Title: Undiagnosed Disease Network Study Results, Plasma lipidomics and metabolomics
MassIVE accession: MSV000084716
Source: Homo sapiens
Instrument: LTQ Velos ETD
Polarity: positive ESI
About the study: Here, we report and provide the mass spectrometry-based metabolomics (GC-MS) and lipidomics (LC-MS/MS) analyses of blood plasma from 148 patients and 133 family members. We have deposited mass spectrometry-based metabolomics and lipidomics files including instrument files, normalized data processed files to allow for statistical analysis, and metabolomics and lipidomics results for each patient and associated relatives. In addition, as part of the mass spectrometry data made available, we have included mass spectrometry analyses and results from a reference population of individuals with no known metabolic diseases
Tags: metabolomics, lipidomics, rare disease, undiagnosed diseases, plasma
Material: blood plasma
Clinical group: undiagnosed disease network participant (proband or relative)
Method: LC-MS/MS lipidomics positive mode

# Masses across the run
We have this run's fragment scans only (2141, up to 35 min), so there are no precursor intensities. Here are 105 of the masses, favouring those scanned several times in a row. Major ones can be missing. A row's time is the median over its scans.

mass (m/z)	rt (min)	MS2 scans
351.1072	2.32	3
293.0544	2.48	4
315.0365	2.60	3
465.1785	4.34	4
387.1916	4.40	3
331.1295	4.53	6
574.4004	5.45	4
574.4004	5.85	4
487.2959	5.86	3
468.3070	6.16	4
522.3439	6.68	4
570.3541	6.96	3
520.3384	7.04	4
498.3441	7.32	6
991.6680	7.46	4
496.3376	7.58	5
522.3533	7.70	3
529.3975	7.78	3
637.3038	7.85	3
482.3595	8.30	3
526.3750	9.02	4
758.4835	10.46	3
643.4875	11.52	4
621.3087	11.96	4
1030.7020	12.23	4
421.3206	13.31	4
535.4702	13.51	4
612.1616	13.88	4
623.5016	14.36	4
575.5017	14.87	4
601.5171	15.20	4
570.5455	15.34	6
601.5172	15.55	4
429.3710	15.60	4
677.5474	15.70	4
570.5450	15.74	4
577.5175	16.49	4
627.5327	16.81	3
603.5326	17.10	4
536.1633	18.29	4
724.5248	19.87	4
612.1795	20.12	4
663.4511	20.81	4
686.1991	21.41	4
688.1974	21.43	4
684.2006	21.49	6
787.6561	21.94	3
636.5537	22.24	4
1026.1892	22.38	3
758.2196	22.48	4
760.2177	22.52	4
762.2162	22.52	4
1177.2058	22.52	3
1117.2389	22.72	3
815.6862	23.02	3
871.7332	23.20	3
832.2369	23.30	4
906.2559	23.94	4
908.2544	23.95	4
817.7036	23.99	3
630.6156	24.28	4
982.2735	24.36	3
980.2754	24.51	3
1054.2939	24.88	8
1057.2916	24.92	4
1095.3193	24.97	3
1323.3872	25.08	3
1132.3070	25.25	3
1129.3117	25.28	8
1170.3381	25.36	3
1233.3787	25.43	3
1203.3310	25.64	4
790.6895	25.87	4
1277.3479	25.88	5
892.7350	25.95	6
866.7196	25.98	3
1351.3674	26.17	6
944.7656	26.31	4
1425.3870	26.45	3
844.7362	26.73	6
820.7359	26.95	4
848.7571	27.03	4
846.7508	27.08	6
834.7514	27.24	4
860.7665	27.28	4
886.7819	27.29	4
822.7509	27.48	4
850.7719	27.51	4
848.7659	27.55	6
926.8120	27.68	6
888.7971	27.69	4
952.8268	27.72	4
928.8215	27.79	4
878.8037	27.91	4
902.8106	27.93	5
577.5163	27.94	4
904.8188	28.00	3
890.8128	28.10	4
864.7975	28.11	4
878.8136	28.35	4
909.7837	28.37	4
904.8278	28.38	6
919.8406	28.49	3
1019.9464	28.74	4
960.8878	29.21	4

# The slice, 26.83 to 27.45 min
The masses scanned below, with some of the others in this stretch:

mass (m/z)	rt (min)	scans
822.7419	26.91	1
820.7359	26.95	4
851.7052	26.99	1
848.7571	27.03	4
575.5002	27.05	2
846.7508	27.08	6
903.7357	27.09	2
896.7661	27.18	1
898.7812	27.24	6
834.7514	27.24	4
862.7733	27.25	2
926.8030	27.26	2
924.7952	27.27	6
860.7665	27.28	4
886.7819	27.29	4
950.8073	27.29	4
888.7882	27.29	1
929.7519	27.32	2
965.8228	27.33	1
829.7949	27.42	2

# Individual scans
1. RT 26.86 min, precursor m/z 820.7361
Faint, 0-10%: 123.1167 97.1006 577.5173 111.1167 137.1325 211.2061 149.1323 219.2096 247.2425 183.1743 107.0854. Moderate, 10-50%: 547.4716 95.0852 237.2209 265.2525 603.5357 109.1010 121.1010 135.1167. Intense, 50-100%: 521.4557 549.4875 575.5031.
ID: [M+NH4]+ of TG 48:2, C51H94O6 (rule-based lipid annotation).
Peak formulas, by exact mass:
m/z 95.0852 C7H11+
m/z 97.1006 C7H13+
m/z 109.1010 C8H13+
m/z 111.1167 C8H15+
m/z 121.1010 C9H13+
m/z 123.1167 C9H15+
m/z 135.1167 C10H15+
m/z 137.1325 C10H17+
m/z 149.1323 C11H17+
m/z 211.2061 C14H27O+
m/z 219.2096 C16H27+
m/z 237.2209 C16H29O+
m/z 247.2425 C18H31+
m/z 265.2525 C18H33O+
m/z 521.4557 C33H61O4+
m/z 547.4716 C35H63O4+
m/z 549.4875 C35H65O4+
m/z 575.5031 C37H67O4+
m/z 577.5173 C37H69O4+
m/z 603.5357 C39H71O4+

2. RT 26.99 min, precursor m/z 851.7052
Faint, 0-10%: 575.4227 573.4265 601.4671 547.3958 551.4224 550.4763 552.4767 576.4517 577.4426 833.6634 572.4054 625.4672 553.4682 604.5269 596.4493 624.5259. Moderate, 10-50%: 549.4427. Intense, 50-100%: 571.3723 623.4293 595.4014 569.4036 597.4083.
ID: Ion formula C53H96NaO6+; adduct and structure open. This scan alone may not settle the call.

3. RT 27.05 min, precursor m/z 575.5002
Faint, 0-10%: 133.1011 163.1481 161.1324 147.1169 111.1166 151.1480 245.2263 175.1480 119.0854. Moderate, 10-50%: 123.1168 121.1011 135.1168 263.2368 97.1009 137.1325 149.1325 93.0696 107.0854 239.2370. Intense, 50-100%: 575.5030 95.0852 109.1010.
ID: Ion formula C37H67O4+; adduct and structure open. Estimated probability 0.99.
Peak formulas, by exact mass:
m/z 93.0696 C7H9+
m/z 95.0852 C7H11+
m/z 97.1009 C7H13+
m/z 107.0854 C8H11+
m/z 109.1010 C8H13+
m/z 111.1166 C8H15+
m/z 119.0854 C9H11+
m/z 121.1011 C9H13+
m/z 123.1168 C9H15+
m/z 133.1011 C10H13+
m/z 135.1168 C10H15+
m/z 137.1325 C10H17+
m/z 147.1169 C11H15+
m/z 149.1325 C11H17+
m/z 151.1480 C11H19+
m/z 161.1324 C12H17+
m/z 163.1481 C12H19+
m/z 175.1480 C13H19+
m/z 239.2370 C16H31O+
m/z 245.2263 C18H29+
m/z 263.2368 C18H31O+
m/z 575.5030 C37H67O4+ precursor

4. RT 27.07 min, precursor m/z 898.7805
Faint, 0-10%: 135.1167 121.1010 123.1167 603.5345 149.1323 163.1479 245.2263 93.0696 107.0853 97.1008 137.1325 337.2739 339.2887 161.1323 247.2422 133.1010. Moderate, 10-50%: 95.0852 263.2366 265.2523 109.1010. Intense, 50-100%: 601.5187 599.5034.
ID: triacylglycerol; TG 54:5; C57H100O6; [M+NH4]+. Only the total of carbons and double bonds is known.
Peak formulas, by exact mass:
m/z 93.0696 C7H9+
m/z 95.0852 C7H11+
m/z 97.1008 C7H13+
m/z 107.0853 C8H11+
m/z 109.1010 C8H13+
m/z 121.1010 C9H13+
m/z 123.1167 C9H15+
m/z 135.1167 C10H15+
m/z 137.1325 C10H17+
m/z 149.1323 C11H17+
m/z 163.1479 C12H19+
m/z 245.2263 C18H29+
m/z 263.2366 C18H31O+
m/z 265.2523 C18H33O+
m/z 337.2739 C21H37O3+
m/z 339.2887 C21H39O3+
m/z 599.5034 C39H67O4+
m/z 601.5187 C39H69O4+
m/z 603.5345 C39H71O4+

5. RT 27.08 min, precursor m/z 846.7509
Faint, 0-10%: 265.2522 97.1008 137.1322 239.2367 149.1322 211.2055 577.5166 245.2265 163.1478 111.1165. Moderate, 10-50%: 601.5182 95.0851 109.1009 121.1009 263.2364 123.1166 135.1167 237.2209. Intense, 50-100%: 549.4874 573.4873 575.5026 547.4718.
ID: Level 3: TG 50:3 | C53H96O6 | [M+NH4]+. Only the total of carbons and double bonds is known.
Peak formulas, by exact mass:
m/z 95.0851 C7H11+
m/z 97.1008 C7H13+
m/z 109.1009 C8H13+
m/z 111.1165 C8H15+
m/z 121.1009 C9H13+
m/z 123.1166 C9H15+
m/z 135.1167 C10H15+
m/z 137.1322 C10H17+
m/z 149.1322 C11H17+
m/z 163.1478 C12H19+
m/z 211.2055 C14H27O+
m/z 237.2209 C16H29O+
m/z 239.2367 C16H31O+
m/z 245.2265 C18H29+
m/z 263.2364 C18H31O+
m/z 265.2522 C18H33O+
m/z 547.4718 C35H63O4+
m/z 549.4874 C35H65O4+
m/z 573.4873 C37H65O4+
m/z 575.5026 C37H67O4+
m/z 577.5166 C37H69O4+
m/z 601.5182 C39H69O4+

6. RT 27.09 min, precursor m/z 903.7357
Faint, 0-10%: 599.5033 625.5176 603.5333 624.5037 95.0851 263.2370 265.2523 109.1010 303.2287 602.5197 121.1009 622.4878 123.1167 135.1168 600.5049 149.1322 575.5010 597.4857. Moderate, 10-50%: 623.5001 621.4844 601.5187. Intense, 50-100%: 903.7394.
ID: Ion C57H100NaO6+, likely [M+Na]+ of C57H100O6; structure open. Estimated probability 0.95.
Peak formulas, by exact mass:
m/z 95.0851 C7H11+
m/z 109.1010 C8H13+
m/z 121.1009 C9H13+
m/z 123.1167 C9H15+
m/z 135.1168 C10H15+
m/z 263.2370 C18H31O+
m/z 265.2523 C18H33O+
m/z 303.2287 C18H32NaO2+
m/z 599.5033 C39H67O4+
m/z 601.5187 C39H69O4+
m/z 903.7394 C57H100NaO6+ precursor

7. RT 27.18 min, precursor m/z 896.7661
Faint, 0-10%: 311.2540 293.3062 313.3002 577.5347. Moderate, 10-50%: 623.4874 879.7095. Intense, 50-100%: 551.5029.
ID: Ion formula C57H102NO6+; adduct and structure open. Estimated probability 0.99.
Peak formulas, by exact mass:
m/z 551.5029 C35H67O4+
m/z 623.4874 C40H65NO4+•

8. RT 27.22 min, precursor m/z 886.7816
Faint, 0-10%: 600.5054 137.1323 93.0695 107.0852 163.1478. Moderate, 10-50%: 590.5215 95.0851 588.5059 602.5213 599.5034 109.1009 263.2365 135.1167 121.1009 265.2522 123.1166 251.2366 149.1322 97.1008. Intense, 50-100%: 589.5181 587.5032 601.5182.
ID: triacylglycerol; TG 53:4; C56H100O6; [M+NH4]+.
Peak formulas, by exact mass:
m/z 93.0695 C7H9+
m/z 95.0851 C7H11+
m/z 97.1008 C7H13+
m/z 107.0852 C8H11+
m/z 109.1009 C8H13+
m/z 121.1009 C9H13+
m/z 123.1166 C9H15+
m/z 135.1167 C10H15+
m/z 137.1323 C10H17+
m/z 149.1322 C11H17+
m/z 163.1478 C12H19+
m/z 251.2366 C17H31O+
m/z 263.2365 C18H31O+
m/z 265.2522 C18H33O+
m/z 587.5032 C38H67O4+
m/z 589.5181 C38H69O4+
m/z 599.5034 C39H67O4+
m/z 601.5182 C39H69O4+

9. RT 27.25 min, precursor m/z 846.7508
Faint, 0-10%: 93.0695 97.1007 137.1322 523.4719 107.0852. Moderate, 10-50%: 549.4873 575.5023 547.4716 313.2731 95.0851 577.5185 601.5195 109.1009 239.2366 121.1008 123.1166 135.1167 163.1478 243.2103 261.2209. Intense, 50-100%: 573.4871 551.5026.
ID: Level 3: TG 50:3 | C53H96O6 | [M+NH4]+. Sum composition; the individual chains are not resolved.
Peak formulas, by exact mass:
m/z 93.0695 C7H9+
m/z 95.0851 C7H11+
m/z 97.1007 C7H13+
m/z 107.0852 C8H11+
m/z 109.1009 C8H13+
m/z 121.1008 C9H13+
m/z 123.1166 C9H15+
m/z 135.1167 C10H15+
m/z 137.1322 C10H17+
m/z 163.1478 C12H19+
m/z 239.2366 C16H31O+
m/z 243.2103 C18H27+
m/z 261.2209 C18H29O+
m/z 313.2731 C19H37O3+
m/z 523.4719 C33H63O4+
m/z 547.4716 C35H63O4+
m/z 549.4873 C35H65O4+
m/z 551.5026 C35H67O4+
m/z 573.4871 C37H65O4+
m/z 575.5023 C37H67O4+
m/z 577.5185 C37H69O4+
m/z 601.5195 C39H69O4+

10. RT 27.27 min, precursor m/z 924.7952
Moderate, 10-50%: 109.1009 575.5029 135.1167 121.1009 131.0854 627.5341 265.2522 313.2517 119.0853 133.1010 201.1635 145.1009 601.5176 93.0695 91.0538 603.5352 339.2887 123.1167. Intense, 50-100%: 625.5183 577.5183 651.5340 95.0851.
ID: [M+NH4]+ of TG 56:6, C59H102O6 (rule-based lipid annotation). Sum composition; the individual chains are not resolved.
Peak formulas, by exact mass:
m/z 91.0538 C7H7+
m/z 93.0695 C7H9+
m/z 95.0851 C7H11+
m/z 109.1009 C8H13+
m/z 119.0853 C9H11+
m/z 121.1009 C9H13+
m/z 123.1167 C9H15+
m/z 131.0854 C10H11+
m/z 133.1010 C10H13+
m/z 135.1167 C10H15+
m/z 145.1009 C11H13+
m/z 201.1635 C15H21+
m/z 265.2522 C18H33O+
m/z 313.2517 C22H33O+
m/z 339.2887 C21H39O3+
m/z 575.5029 C37H67O4+
m/z 577.5183 C37H69O4+
m/z 601.5176 C39H69O4+
m/z 603.5352 C39H71O4+
m/z 625.5183 C41H69O4+
m/z 627.5341 C41H71O4+
m/z 651.5340 C43H71O4+

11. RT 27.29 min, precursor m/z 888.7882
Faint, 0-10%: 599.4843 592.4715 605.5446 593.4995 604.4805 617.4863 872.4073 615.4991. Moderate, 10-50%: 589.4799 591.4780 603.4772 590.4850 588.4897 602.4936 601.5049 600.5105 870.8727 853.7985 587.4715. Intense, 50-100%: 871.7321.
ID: Tentative composition C56H104NO6+. The selected precursor is its M+2 isotope peak.

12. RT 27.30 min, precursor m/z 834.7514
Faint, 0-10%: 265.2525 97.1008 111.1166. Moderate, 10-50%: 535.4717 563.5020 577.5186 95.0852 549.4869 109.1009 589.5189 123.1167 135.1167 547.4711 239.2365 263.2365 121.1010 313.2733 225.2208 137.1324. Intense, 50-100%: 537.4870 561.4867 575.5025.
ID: Lipid: TG 49:2 (C52H96O6, [M+NH4]+). Sum composition; the individual chains are not resolved.
Peak formulas, by exact mass:
m/z 95.0852 C7H11+
m/z 97.1008 C7H13+
m/z 109.1009 C8H13+
m/z 111.1166 C8H15+
m/z 121.1010 C9H13+
m/z 123.1167 C9H15+
m/z 135.1167 C10H15+
m/z 137.1324 C10H17+
m/z 225.2208 C15H29O+
m/z 239.2365 C16H31O+
m/z 263.2365 C18H31O+
m/z 265.2525 C18H33O+
m/z 313.2733 C19H37O3+
m/z 535.4717 C34H63O4+
m/z 537.4870 C34H65O4+
m/z 547.4711 C35H63O4+
m/z 549.4869 C35H65O4+
m/z 561.4867 C36H65O4+
m/z 563.5020 C36H67O4+
m/z 575.5025 C37H67O4+
m/z 577.5186 C37H69O4+
m/z 589.5189 C38H69O4+

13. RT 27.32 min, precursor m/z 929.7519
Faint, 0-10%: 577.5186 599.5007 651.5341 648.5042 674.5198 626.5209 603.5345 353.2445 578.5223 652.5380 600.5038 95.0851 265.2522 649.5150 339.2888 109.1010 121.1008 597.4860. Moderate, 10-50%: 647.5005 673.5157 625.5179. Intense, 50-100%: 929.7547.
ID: Appears at about the same time as scan 10, and the two masses fit one molecule, C59H102O6, as [M+NH4]+ there and [M+Na]+ here. The ion is then C59H102NaO6+.
Peak formulas, by exact mass:
m/z 95.0851 C7H11+
m/z 109.1010 C8H13+
m/z 121.1008 C9H13+
m/z 265.2522 C18H33O+
m/z 339.2888 C21H39O3+
m/z 353.2445 C22H34NaO2+
m/z 577.5186 C37H69O4+
m/z 603.5345 C39H71O4+
m/z 673.5157 C43H70NaO4+
m/z 929.7547 C59H102NaO6+ precursor

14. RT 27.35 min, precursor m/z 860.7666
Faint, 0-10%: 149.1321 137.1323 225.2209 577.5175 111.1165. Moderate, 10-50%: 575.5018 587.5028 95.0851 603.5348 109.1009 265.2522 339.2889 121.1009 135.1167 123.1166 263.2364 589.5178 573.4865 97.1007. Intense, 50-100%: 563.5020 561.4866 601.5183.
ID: Lipid: TG 51:3 (C54H98O6, [M+NH4]+). Only the total of carbons and double bonds is known.
Peak formulas, by exact mass:
m/z 95.0851 C7H11+
m/z 97.1007 C7H13+
m/z 109.1009 C8H13+
m/z 111.1165 C8H15+
m/z 121.1009 C9H13+
m/z 123.1166 C9H15+
m/z 135.1167 C10H15+
m/z 137.1323 C10H17+
m/z 149.1321 C11H17+
m/z 225.2209 C15H29O+
m/z 263.2364 C18H31O+
m/z 265.2522 C18H33O+
m/z 339.2889 C21H39O3+
m/z 561.4866 C36H65O4+
m/z 563.5020 C36H67O4+
m/z 573.4865 C37H65O4+
m/z 575.5018 C37H67O4+
m/z 577.5175 C37H69O4+
m/z 587.5028 C38H67O4+
m/z 589.5178 C38H69O4+
m/z 601.5183 C39H69O4+
m/z 603.5348 C39H71O4+

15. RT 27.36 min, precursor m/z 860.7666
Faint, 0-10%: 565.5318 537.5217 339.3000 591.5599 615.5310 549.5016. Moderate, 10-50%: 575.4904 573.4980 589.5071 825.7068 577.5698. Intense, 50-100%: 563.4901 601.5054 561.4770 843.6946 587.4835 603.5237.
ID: Ion formula C54H102NO6+; adduct and structure open. Estimated probability 0.96.
Peak formulas, by exact mass:
m/z 537.5217 C35H69O3+
m/z 561.4770 C35H63NO4+•
m/z 563.4901 C35H65NO4+•
m/z 575.4904 C36H65NO4+•
m/z 589.5071 C37H67NO4+•
m/z 601.5054 C38H67NO4+•
m/z 603.5237 C38H69NO4+•

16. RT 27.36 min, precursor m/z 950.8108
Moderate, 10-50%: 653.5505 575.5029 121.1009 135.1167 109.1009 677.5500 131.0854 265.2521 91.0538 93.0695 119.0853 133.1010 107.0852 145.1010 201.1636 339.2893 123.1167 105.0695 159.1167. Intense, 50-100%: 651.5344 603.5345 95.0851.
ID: triacylglycerol; TG 58:7; C61H104O6; [M+NH4]+. Sum composition; the individual chains are not resolved.
Peak formulas, by exact mass:
m/z 91.0538 C7H7+
m/z 93.0695 C7H9+
m/z 95.0851 C7H11+
m/z 105.0695 C8H9+
m/z 107.0852 C8H11+
m/z 109.1009 C8H13+
m/z 119.0853 C9H11+
m/z 121.1009 C9H13+
m/z 123.1167 C9H15+
m/z 131.0854 C10H11+
m/z 133.1010 C10H13+
m/z 135.1167 C10H15+
m/z 145.1010 C11H13+
m/z 159.1167 C12H15+
m/z 201.1636 C15H21+
m/z 265.2521 C18H33O+
m/z 339.2893 C21H39O3+
m/z 575.5029 C37H67O4+
m/z 603.5345 C39H71O4+
m/z 651.5344 C43H71O4+
m/z 653.5505 C43H73O4+
m/z 677.5500 C45H73O4+

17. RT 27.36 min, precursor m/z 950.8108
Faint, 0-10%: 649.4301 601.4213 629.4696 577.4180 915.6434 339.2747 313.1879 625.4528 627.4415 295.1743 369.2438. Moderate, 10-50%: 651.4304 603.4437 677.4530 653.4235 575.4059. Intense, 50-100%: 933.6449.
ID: Tentative composition C61H108NO6+. Some main peaks are unassigned, so the spectrum may be mixed.

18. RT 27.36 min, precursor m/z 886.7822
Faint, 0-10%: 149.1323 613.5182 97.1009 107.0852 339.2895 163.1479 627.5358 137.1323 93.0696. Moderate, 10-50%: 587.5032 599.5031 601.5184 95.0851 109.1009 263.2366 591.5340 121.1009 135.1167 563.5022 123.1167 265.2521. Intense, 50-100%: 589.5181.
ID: [M+NH4]+ of TG 53:4, C56H100O6 (rule-based lipid annotation). Sum composition; the individual chains are not resolved.
Peak formulas, by exact mass:
m/z 93.0696 C7H9+
m/z 95.0851 C7H11+
m/z 97.1009 C7H13+
m/z 107.0852 C8H11+
m/z 109.1009 C8H13+
m/z 121.1009 C9H13+
m/z 123.1167 C9H15+
m/z 135.1167 C10H15+
m/z 137.1323 C10H17+
m/z 149.1323 C11H17+
m/z 163.1479 C12H19+
m/z 263.2366 C18H31O+
m/z 265.2521 C18H33O+
m/z 339.2895 C21H39O3+
m/z 563.5022 C36H67O4+
m/z 587.5032 C38H67O4+
m/z 589.5181 C38H69O4+
m/z 591.5340 C38H71O4+
m/z 599.5031 C39H67O4+
m/z 601.5184 C39H69O4+
m/z 613.5182 C40H69O4+
m/z 627.5358 C41H71O4+

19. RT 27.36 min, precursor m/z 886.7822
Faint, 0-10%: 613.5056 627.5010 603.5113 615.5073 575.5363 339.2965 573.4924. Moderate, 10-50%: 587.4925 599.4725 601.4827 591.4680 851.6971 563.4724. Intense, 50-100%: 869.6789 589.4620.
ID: Ion formula C56H104NO6+; adduct and structure open. This scan alone may not settle the call. Some main peaks are unassigned, so the spectrum may be mixed.

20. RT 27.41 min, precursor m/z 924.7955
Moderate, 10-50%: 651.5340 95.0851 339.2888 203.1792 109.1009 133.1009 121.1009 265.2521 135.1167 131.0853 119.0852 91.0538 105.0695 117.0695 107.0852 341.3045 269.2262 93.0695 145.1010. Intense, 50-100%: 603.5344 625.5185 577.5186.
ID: Level 3: TG 56:6 | C59H102O6 | [M+NH4]+. Only the total of carbons and double bonds is known.
Peak formulas, by exact mass:
m/z 91.0538 C7H7+
m/z 93.0695 C7H9+
m/z 95.0851 C7H11+
m/z 105.0695 C8H9+
m/z 107.0852 C8H11+
m/z 109.1009 C8H13+
m/z 117.0695 C9H9+
m/z 119.0852 C9H11+
m/z 121.1009 C9H13+
m/z 131.0853 C10H11+
m/z 133.1009 C10H13+
m/z 135.1167 C10H15+
m/z 145.1010 C11H13+
m/z 203.1792 C15H23+
m/z 265.2521 C18H33O+
m/z 269.2262 C20H29+
m/z 339.2888 C21H39O3+
m/z 341.3045 C21H41O3+
m/z 577.5186 C37H69O4+
m/z 603.5344 C39H71O4+
m/z 625.5185 C41H69O4+
m/z 651.5340 C43H71O4+

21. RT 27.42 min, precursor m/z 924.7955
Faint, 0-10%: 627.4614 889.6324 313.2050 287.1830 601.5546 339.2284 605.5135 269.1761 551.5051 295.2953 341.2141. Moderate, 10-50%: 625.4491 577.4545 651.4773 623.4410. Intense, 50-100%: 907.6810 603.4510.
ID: Tentative composition C59H106NO6+. Some main peaks are unassigned, so the spectrum may be mixed.

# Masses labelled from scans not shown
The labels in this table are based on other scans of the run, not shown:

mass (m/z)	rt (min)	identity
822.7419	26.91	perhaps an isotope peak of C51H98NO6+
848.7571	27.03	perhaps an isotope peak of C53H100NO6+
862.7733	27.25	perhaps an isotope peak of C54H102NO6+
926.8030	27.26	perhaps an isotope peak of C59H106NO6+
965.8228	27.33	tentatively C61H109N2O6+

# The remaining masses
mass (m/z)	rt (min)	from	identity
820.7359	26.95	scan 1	TG 48:2, C51H94O6 [M+NH4]+
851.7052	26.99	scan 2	probably C53H96NaO6+
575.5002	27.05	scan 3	C37H67O4+
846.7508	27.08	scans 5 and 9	TG 50:3, C53H96O6 [M+NH4]+
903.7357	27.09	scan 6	probably C57H100O6 [M+Na]+
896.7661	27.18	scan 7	C57H102NO6+
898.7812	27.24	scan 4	TG 54:5, C57H100O6 [M+NH4]+
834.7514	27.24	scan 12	TG 49:2, C52H96O6 [M+NH4]+
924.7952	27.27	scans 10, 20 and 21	TG 56:6, C59H102O6 [M+NH4]+
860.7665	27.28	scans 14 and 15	TG 51:3, C54H98O6 [M+NH4]+
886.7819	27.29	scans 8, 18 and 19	TG 53:4, C56H100O6 [M+NH4]+
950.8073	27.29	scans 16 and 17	TG 58:7, C61H104O6 [M+NH4]+
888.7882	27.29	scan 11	perhaps an isotope peak of C56H104NO6+
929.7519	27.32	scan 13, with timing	probably [M+Na]+ of the molecule that gives 924.7952 (TG 56:6)
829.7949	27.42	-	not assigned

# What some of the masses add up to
- At 27.27 min, 2 masses probably come from one molecule, TG 56:6 (C59H102O6): 924.7952 [M+NH4]+ and 929.7519 [M+Na]+.